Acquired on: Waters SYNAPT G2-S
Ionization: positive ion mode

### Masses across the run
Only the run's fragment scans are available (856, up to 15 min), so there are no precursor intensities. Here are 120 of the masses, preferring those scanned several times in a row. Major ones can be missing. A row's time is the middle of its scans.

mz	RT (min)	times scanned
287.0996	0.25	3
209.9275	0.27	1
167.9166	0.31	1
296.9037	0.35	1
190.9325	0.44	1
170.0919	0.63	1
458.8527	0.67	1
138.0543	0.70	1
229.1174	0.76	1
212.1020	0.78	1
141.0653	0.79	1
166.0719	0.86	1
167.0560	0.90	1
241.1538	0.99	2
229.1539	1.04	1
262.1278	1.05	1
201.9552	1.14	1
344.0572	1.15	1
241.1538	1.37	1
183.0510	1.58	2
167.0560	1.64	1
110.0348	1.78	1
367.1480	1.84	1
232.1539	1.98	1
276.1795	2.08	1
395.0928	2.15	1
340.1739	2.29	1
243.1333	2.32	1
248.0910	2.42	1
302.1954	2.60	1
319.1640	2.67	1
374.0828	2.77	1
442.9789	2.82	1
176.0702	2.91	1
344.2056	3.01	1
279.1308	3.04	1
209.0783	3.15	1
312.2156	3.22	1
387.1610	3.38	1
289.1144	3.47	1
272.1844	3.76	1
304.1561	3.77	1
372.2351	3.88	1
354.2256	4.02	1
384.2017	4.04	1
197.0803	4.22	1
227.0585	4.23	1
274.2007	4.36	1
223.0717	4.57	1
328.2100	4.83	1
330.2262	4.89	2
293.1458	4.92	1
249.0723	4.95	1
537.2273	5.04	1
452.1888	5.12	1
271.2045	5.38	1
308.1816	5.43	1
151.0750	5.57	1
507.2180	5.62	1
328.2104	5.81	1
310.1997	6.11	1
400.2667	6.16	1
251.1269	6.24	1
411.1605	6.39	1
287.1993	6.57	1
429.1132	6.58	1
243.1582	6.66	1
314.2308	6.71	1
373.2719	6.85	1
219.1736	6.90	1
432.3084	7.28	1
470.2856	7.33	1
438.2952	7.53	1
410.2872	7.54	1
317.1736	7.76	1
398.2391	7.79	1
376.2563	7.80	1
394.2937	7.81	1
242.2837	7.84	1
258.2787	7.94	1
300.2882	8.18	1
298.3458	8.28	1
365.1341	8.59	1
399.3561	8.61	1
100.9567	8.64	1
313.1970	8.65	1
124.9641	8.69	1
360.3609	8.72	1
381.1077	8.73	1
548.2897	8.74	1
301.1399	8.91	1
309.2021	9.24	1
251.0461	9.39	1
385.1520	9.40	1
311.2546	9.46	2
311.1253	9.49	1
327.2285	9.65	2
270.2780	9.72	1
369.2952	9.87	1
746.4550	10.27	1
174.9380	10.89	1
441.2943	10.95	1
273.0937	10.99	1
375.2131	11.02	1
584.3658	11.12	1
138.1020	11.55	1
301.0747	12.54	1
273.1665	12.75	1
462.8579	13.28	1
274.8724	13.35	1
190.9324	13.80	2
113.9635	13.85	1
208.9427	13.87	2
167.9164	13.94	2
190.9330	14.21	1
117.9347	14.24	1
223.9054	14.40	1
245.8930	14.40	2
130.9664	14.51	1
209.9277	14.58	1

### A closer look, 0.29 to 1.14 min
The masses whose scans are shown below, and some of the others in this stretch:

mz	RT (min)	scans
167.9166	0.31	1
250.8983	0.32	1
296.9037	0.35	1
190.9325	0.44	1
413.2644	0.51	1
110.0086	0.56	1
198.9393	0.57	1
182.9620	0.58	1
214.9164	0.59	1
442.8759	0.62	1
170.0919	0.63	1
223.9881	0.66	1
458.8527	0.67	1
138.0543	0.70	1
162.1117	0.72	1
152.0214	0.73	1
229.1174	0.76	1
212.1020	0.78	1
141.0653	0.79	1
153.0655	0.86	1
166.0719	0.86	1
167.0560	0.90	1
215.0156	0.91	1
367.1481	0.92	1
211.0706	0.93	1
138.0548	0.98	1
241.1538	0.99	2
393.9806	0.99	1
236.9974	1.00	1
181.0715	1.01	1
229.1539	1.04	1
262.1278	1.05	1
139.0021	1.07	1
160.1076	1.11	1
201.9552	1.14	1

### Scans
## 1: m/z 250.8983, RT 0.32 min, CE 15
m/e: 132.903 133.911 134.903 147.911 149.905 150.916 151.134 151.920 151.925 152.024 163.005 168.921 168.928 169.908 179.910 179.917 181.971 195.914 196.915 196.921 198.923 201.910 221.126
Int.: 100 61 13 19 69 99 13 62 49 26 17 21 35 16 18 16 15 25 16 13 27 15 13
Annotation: Reads as inorganic or metal-containing ion. This scan alone may not settle the call. The spectrum may be mixed.

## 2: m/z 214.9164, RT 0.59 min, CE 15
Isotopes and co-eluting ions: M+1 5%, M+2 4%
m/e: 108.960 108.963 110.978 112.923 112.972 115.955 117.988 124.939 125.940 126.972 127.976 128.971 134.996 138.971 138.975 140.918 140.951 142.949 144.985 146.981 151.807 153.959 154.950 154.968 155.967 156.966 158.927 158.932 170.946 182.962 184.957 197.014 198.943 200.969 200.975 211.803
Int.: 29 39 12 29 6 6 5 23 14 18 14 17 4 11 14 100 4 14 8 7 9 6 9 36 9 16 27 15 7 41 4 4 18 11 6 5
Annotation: Reads as inorganic or metal-containing ion.

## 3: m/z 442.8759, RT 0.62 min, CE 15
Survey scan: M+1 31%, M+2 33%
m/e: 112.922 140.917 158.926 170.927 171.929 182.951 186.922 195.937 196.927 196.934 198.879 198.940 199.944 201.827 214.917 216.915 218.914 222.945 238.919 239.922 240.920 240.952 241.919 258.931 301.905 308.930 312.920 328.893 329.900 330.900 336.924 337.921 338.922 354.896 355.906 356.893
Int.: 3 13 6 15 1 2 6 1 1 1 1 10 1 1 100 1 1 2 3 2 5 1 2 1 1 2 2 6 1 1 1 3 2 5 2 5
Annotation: Reads as inorganic or metal-containing ion.

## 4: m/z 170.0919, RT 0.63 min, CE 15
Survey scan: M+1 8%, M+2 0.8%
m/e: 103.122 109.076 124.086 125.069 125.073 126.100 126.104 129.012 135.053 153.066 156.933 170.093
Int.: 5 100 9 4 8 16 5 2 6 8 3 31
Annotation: Ion C7H12N3O2+, likely [M+H]+ of C7H11N3O2; structure open. Likely class: Carboxylic acids and derivatives.
Ranked candidates for C7H11N3O2 [M+H]+: 0.25 1-Methyl-L-histidine, Cn1cnc(CC(N)C(=O)O)c1 | 0.11 3-methylhistidine, Cn1cncc1CC(N)C(=O)O | 0.64 something else
Annotated peaks: 109.076 = C6H9N2+ (CH3NO2 lost) | 124.086 = C6H10N3+ (CH2O2 lost) | 126.104 = C6H12N3+ (CO2 lost) | 153.066 = C7H9N2O2+ (NH3 lost) | 170.093 = C7H12N3O2+ precursor

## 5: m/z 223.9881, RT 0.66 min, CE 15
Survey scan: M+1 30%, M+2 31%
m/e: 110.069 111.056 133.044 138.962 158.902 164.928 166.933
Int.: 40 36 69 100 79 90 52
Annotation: Reads as inorganic or metal-containing ion. This scan alone may not settle the call.

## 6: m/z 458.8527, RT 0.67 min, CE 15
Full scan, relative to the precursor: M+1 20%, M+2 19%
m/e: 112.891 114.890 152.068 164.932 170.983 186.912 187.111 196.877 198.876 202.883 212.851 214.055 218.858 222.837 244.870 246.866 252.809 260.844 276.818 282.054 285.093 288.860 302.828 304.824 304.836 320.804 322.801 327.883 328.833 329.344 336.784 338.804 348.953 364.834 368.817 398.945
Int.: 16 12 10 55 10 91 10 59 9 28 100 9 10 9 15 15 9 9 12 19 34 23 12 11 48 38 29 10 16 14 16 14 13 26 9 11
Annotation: Reads as inorganic or metal-containing ion. This scan alone may not settle the call.

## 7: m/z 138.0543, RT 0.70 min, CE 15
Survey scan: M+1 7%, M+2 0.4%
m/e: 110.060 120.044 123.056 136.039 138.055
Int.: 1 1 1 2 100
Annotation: Composition C7H8NO2+; not identified further.

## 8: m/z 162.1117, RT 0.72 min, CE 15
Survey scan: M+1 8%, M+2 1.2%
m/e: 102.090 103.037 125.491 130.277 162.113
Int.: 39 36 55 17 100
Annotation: Composition C7H16NO3+; not identified further.

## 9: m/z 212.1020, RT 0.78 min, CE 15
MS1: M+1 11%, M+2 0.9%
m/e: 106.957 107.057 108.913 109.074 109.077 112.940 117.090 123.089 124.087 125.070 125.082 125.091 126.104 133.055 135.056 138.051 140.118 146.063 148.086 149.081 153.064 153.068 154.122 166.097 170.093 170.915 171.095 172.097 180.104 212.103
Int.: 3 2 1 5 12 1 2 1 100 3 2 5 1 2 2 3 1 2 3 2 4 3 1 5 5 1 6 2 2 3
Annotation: Ion C9H14N3O3+, likely [M+H]+ of C9H13N3O3; structure open. Likely class: Carboxylic acids and derivatives.
Annotated peaks: 109.077 = C6H9N2+ (C3H5NO3 lost) | 124.087 = C6H10N3+ (C3H4O3 lost) | 166.097 = C8H12N3O+ (CH2O2 lost) | 170.093 = C7H12N3O2+ (C2H2O lost) | 212.103 = C9H14N3O3+ precursor

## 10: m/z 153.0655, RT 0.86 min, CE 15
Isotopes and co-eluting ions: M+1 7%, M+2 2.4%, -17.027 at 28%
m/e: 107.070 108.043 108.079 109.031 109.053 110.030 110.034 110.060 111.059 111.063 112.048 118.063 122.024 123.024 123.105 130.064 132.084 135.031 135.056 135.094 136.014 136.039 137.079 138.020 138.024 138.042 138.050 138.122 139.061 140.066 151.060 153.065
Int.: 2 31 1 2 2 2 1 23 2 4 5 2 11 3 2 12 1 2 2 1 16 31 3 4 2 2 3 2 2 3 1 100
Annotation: Ion C7H9N2O2+, likely [M+H]+ of C7H8N2O2; structure open.
Ranked candidates for C7H8N2O2 [M+H]+: 0.25 N1-Methyl-2-pyridone-5-carboxamide, Cn1cc(C(N)=O)ccc1=O | 0.75 something else
Annotated peaks: 108.043 = C6H6NO+ (CH3NO lost) | 110.060 = C6H8NO+ (HNCO lost) | 122.024 = C6H4NO2+ (CH5N lost) | 135.056 = C7H7N2O+ (H2O lost) | 136.039 = C7H6NO2+ (NH3 lost) | 153.065 = C7H9N2O2+ precursor

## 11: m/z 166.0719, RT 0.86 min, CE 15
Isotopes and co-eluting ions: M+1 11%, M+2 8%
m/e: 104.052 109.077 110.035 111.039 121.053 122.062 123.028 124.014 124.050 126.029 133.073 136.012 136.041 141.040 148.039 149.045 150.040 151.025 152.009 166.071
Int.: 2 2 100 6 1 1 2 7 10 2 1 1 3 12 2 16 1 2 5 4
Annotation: Ion C6H8N5O+, likely [M+H]+ of C6H7N5O; structure open. Likely class: Imidazopyrimidines.
Ranked candidates for C6H7N5O [M+H]+: 0.07 1-Methylguanine, Cn1c(N)nc2nc[nH]c2c1=O | 0.04 2-(methylamino)-1,7-dihydropurin-6-one, CNc1nc2nc[nH]c2c(=O)[nH]1 | 0.03 O6-MeG, COc1nc(N)nc2nc[nH]c12 | 0.86 something else
Annotated peaks: 110.035 = C4H4N3O+ (C2H4N2 lost) | 124.050 = C5H6N3O+ (CH2N2 lost) | 149.045 = C6H5N4O+ (NH3 lost) | 166.071 = C6H8N5O+ precursor

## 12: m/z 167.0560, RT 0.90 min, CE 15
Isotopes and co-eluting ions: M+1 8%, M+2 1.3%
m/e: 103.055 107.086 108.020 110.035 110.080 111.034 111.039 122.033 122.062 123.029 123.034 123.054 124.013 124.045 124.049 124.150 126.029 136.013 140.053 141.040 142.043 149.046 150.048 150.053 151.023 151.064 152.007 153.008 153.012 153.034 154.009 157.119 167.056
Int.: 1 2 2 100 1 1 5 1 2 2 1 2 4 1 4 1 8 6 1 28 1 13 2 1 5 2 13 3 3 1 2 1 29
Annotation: [M+H]+ of C6H6N4O2; best candidate, uncertain: 1-Methylxanthine, Cn1c(=O)[nH]c2nc[nH]c2c1=O. Likely class: Imidazopyrimidines.
Ranked candidates for C6H6N4O2 [M+H]+: 0.63 1-Methylxanthine, Cn1c(=O)[nH]c2nc[nH]c2c1=O | 0.05 3-imino-5-methylpyrrolo[3,4-c]pyrazole-4,6-diol, Cn1c(O)c2c(c1O)C(=N)N=N2 | 0.32 something else
Annotated peaks: 110.035 = C4H4N3O+ (C2H3NO lost) | 126.029 = C4H4N3O2+ (C2H3N lost) | 141.040 = C4H5N4O2+ (C2H2 lost) | 149.046 = C6H5N4O+ (H2O lost) | 167.056 = C6H7N4O2+ precursor

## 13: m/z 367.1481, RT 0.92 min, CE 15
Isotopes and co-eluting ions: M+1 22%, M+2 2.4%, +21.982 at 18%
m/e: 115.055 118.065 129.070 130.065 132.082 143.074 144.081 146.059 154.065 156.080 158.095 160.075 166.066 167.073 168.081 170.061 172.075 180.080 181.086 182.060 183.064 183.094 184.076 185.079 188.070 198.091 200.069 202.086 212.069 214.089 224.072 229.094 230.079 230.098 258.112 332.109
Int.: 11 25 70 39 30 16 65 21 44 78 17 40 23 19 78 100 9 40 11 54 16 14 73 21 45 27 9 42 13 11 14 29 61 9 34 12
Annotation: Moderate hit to 1-beta-D-Glucopyranosyl-L-tryptophan, NC(Cc1cn(C2OC(CO)C(O)C(O)C2O)c2ccccc12)C(=O)O; C17H22N2O7 as [M+H]+. The formula is firmer than the structure. Compound class: Nucleoside and nucleotide analogues.
Annotated peaks: 118.065 = C8H8N+ | 129.070 = C10H9+ | 130.065 = C9H8N+ | 132.082 = C9H10N+ | 144.081 = C10H10N+ | 146.059 = C9H8NO+ | 156.080 = C11H10N+ | 160.075 = C10H10NO+ | 166.066 = C12H8N+ | 168.081 = C12H10N+ (C5H13NO7 lost) | 170.061 = C11H8NO+ (C6H15NO6 lost) | 180.080 = C13H10N+ | 182.060 = C12H8NO+ | 184.076 = C12H10NO+ (C5H13NO6 lost) | 188.070 = C11H10NO2+ (C6H13NO5 lost) | 198.091 = C13H12NO+ (C4H11NO6 lost) | 202.086 = C12H12NO2+ (C5H11NO5 lost) | 258.112 = C15H16NO3+ (C2H7NO4 lost)

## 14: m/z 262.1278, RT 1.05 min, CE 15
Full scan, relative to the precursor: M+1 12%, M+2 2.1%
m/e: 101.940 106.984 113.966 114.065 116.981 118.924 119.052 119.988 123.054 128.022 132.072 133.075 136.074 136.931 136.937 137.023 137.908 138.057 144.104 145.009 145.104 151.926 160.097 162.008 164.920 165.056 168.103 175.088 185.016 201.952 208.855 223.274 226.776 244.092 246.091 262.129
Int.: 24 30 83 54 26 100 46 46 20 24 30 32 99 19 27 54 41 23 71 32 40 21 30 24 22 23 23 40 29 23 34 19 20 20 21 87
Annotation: Small ions: 114.065 C4H8N3O+. No formula scored well. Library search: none.

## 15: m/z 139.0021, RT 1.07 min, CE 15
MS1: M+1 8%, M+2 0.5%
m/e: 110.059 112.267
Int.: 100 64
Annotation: Best ion formula, uncertain: C6H3O4+. This ion alone may not settle the call.

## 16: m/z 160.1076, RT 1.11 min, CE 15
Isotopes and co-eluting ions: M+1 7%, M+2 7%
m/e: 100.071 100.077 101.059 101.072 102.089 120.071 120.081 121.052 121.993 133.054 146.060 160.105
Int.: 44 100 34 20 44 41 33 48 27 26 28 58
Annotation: Best ion formula, uncertain: C6H14N3O2+. This scan alone may not settle the call. Some main peaks are unassigned, so the spectrum may be mixed.

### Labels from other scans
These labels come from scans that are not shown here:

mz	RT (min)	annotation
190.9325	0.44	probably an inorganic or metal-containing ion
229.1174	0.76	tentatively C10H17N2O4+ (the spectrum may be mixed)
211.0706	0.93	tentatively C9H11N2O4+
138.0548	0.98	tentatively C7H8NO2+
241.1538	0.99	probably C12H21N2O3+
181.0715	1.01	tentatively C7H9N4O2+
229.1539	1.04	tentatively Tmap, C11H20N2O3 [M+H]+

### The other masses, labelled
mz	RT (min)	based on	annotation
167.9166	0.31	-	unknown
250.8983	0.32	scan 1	probably an inorganic or metal-containing ion
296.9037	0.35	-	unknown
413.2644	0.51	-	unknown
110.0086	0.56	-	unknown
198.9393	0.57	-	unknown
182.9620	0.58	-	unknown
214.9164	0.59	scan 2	probably an inorganic or metal-containing ion
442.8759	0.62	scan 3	probably an inorganic or metal-containing ion
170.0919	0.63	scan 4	probably C7H11N3O2 [M+H]+
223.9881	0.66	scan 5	probably an inorganic or metal-containing ion
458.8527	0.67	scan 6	probably an inorganic or metal-containing ion
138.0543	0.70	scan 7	probably C7H8NO2+
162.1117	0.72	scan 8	probably C7H16NO3+
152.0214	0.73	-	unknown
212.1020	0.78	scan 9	probably C9H13N3O3 [M+H]+
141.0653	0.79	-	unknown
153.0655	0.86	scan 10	probably C7H8N2O2 [M+H]+
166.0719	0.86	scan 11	probably C6H7N5O [M+H]+
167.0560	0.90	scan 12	tentatively 1-Methylxanthine, C6H6N4O2 [M+H]+
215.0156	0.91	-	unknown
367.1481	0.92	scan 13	tentatively 1-beta-D-Glucopyranosyl-L-tryptophan or an isomer, C17H22N2O7 [M+H]+
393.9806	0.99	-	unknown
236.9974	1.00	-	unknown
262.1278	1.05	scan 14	unknown
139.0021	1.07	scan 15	tentatively C6H3O4+
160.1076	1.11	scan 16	tentatively C6H14N3O2+ (the spectrum may be mixed)
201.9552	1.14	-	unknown